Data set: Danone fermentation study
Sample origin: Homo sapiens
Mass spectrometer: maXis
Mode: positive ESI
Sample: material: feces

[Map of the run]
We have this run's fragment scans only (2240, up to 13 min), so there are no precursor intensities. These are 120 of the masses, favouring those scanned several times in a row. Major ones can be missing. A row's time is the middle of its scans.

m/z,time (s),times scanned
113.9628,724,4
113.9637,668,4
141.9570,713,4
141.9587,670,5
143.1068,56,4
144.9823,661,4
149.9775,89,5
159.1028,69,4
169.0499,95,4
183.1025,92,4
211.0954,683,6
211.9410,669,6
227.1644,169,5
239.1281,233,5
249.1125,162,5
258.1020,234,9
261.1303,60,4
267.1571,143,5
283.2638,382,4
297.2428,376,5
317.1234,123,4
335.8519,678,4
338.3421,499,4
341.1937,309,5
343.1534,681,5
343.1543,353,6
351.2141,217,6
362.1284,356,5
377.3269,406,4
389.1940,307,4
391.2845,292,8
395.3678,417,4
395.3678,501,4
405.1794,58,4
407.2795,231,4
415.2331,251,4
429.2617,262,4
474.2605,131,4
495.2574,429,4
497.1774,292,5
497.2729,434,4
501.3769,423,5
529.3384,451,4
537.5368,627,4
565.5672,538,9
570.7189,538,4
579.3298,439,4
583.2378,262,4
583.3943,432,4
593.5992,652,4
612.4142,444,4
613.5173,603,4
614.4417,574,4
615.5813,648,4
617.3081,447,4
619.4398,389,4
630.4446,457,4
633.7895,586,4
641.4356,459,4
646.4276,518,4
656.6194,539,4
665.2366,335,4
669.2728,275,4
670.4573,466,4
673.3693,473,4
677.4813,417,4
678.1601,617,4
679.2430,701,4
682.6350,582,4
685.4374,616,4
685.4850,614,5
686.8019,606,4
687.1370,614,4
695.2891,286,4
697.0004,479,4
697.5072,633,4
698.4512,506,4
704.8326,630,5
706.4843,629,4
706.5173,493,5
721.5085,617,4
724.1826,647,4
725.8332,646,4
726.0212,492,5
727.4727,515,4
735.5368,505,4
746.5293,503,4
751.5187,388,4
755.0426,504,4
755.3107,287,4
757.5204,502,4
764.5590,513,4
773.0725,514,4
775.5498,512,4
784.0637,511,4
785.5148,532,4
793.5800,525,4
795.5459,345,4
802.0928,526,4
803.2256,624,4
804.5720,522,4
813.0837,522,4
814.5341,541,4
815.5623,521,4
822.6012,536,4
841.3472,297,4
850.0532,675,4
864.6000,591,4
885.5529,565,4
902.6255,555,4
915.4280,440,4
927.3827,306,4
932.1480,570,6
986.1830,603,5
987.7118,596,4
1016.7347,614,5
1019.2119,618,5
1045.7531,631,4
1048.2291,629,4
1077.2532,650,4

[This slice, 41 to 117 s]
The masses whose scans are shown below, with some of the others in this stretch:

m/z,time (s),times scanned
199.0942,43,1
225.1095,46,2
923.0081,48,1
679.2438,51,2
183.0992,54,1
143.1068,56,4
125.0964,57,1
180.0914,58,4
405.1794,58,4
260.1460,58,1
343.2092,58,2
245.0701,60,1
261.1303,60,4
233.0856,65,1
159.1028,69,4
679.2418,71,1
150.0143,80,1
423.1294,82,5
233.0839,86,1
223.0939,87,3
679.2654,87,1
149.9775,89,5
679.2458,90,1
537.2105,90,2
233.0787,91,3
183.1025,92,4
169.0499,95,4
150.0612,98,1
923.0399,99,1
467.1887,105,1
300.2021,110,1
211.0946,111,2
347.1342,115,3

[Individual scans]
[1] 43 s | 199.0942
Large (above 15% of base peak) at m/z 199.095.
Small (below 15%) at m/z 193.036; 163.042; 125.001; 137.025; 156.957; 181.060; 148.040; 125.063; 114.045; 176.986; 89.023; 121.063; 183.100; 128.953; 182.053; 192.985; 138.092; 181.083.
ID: Composition C8H16NaO4+; not identified further. This ion alone may not settle the call.

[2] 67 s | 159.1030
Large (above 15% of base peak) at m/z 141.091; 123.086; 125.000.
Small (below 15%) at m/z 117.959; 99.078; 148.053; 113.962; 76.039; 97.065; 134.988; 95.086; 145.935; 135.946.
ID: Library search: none. Formula: undetermined. Fragments with one fitting formula: 97.065 C6H9O+, 95.086 C7H11+.

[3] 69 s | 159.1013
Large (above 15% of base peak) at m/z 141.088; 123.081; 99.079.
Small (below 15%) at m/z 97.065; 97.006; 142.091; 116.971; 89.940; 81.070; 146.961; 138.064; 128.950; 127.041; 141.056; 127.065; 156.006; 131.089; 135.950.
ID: Composition C8H15O3+; not identified further. This scan alone may not settle the call.

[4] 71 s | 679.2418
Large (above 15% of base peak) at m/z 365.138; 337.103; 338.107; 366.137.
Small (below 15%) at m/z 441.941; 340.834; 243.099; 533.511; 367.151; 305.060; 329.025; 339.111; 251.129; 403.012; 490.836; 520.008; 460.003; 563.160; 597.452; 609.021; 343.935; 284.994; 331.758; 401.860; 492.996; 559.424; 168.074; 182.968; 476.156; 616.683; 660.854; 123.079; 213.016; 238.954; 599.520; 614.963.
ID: Ion formula probably C35H35N8O5S+. This scan alone may not settle the call. Estimated probability 0.68.
Possible structures for C35H34N8O5S [M+H]+ (probability):
- [C-]#[N+]C(=Cc1cc2c(s1)-c1ccc(N(C)CCOC(=O)NCc3ccc(COc4nc(N)nc5nc[nH]c45)cc3)cc1C2(C)C)C(=O)OC (0.10)
- COC(=O)C(C#N)=Cc1cc2c(s1)-c1ccc(N(C)CCOC(=O)NCc3ccc(COc4nc(N)nc5nc[nH]c45)cc3)cc1C2(C)C (0.04)
- something else (0.86)

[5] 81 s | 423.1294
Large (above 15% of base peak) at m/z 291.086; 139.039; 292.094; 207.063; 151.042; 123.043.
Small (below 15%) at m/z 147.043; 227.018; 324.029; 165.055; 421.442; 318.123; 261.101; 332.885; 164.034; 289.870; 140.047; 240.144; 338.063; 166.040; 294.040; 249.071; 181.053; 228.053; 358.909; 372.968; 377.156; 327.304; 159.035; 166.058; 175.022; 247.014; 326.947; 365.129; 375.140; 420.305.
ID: Tentatively Oc1ccc(C2Oc3cc(OC4OCC(O)C(O)C4O)cc(O)c3CC2O)cc1O or a related isomer (C20H22O10, [M+H]+). Estimated probability 0.58. Likely class: Flavonoids.
Possible structures for C20H22O10 [M+H]+ (probability):
- Oc1ccc(C2Oc3cc(OC4OCC(O)C(O)C4O)cc(O)c3CC2O)cc1O (0.19)
- OCC1OC(Oc2cc(O)c3c(c2)OC(c2ccc(O)c(O)c2)C(O)C3)C(O)C1O (0.11)
- OCC1OC(OC2Cc3c(O)cc(O)cc3OC2c2ccc(O)c(O)c2)C(O)C1O (0.05)
- Oc1cc(O)c2c(c1)OC(c1ccc(O)c(O)c1)C(OC1OCC(O)C(O)C1O)C2 (0.04)
- something else (0.61)
Peak assignments:
- 292.094: C15H16O6+•
- 291.086: C15H15O6+
- 227.018: C9H7O7+
- 165.055: C9H9O3+
- 139.039: C7H7O3+

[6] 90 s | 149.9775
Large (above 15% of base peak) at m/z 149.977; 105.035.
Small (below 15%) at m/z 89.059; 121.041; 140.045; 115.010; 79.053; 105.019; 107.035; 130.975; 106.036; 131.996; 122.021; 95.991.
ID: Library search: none. Formula: undetermined.

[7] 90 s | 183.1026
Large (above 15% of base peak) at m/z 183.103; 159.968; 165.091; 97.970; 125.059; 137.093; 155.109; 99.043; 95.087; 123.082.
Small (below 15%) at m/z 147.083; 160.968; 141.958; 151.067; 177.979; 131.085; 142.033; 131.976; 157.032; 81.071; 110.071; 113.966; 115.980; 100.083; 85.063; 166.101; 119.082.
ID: Composition C10H15O3+; not identified further. This scan alone may not settle the call.

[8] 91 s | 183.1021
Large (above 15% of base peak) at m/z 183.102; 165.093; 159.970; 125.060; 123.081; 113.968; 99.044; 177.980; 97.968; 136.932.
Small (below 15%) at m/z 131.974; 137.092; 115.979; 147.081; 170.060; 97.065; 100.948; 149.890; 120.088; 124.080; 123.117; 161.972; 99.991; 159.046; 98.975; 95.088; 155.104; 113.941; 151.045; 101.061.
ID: Composition C10H15O3+; not identified further. This scan alone may not settle the call.

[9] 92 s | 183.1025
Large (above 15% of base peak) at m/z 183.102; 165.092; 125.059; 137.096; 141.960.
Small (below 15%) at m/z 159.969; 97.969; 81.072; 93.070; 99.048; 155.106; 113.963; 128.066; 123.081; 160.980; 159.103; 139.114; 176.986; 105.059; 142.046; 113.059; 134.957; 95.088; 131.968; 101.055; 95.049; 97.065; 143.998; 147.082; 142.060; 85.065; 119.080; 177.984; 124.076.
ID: Likely formula C10H14O3 ([M+H]+, ion C10H15O3+). Estimated probability 0.87.
Peak assignments:
- 183.102: C10H15O3+ precursor
- 165.092: C10H13O2+ (loss of H2O)
- 155.106: C9H15O2+ (loss of CO)
- 137.096: C9H13O+ (loss of CH2O2)
- 125.059: C7H9O2+ (loss of C3H6O)
- 123.081: C8H11O+ (loss of C2H4O2)
- 97.065: C6H9O+ (loss of C4H6O2)
- 95.049: C6H7O+ (loss of C4H8O2)
- 93.070: C7H9+ (loss of C3H6O3)
- 85.065: C5H9O+ (loss of C5H6O2)

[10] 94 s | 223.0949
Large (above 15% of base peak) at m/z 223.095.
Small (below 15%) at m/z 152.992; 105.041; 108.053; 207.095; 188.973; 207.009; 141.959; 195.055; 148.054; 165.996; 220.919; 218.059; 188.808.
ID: Ion formula probably C10H16NaO4+. This scan alone may not settle the call.

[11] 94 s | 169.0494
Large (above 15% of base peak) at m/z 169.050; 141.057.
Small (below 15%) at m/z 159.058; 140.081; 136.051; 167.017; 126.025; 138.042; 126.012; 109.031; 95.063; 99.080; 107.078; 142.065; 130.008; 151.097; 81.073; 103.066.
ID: Composition C8H9O4+; not identified further. This scan alone may not settle the call.

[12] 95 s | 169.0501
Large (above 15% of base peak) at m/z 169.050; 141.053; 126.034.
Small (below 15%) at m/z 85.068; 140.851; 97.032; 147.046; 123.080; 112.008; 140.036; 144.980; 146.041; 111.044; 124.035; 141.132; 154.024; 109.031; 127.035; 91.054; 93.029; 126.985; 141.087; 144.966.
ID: Composition C8H9O4+; not identified further. This scan alone may not settle the call.

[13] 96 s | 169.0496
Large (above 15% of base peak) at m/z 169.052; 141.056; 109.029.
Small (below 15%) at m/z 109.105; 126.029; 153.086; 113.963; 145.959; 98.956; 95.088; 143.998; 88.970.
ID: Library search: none. Formula: undetermined. Mass differences fit C2H4O2 to 109.029. Fragments with one fitting formula: 109.029 C6H5O2+.

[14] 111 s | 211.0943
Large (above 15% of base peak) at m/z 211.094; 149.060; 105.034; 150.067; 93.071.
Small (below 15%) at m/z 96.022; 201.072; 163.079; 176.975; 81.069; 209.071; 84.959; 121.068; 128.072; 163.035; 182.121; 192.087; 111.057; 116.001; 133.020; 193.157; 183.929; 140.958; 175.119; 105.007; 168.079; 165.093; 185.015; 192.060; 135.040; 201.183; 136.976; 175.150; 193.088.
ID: Ion formula probably C9H16NaO4+. This scan alone may not settle the call.

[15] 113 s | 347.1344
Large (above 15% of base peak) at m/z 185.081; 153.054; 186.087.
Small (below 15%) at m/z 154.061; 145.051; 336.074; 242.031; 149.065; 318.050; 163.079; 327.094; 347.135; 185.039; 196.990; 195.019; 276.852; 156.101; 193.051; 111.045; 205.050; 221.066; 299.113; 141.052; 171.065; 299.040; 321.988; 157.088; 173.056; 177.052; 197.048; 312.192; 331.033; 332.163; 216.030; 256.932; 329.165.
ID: Likely formula C15H22O9 ([M+H]+, ion C15H23O9+). Estimated probability 0.82.
Peak assignments:
- 347.135: C15H23O9+ precursor
- 185.081: C9H13O4+

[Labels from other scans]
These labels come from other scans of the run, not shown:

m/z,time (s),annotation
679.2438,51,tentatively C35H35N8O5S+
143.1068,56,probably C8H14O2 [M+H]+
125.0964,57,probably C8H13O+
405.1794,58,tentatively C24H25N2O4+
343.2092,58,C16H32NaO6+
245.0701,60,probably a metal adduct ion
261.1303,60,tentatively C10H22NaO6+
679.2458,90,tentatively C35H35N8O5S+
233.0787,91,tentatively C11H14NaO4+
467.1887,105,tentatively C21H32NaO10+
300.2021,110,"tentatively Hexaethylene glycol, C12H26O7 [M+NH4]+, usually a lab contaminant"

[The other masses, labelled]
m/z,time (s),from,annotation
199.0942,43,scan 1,probably C8H16NaO4+
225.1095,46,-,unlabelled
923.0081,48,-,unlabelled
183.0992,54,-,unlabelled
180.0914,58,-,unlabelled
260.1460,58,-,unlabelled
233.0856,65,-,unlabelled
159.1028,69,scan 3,probably C8H15O3+
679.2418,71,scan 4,tentatively C35H35N8O5S+
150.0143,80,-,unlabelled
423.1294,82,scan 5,"tentatively Oc1ccc(C2Oc3cc(OC4OCC(O)C(O)C4O)cc(O)c3CC2O)cc1O or an isomer, C20H22O10 [M+H]+"
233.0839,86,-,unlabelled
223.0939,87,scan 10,tentatively C10H16NaO4+
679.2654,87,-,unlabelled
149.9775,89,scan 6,unlabelled
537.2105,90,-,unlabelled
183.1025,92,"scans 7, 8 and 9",probably C10H14O3 [M+H]+
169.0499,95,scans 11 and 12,probably C8H9O4+
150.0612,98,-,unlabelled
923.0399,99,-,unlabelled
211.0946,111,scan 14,tentatively C9H16NaO4+
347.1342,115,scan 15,probably C15H22O9 [M+H]+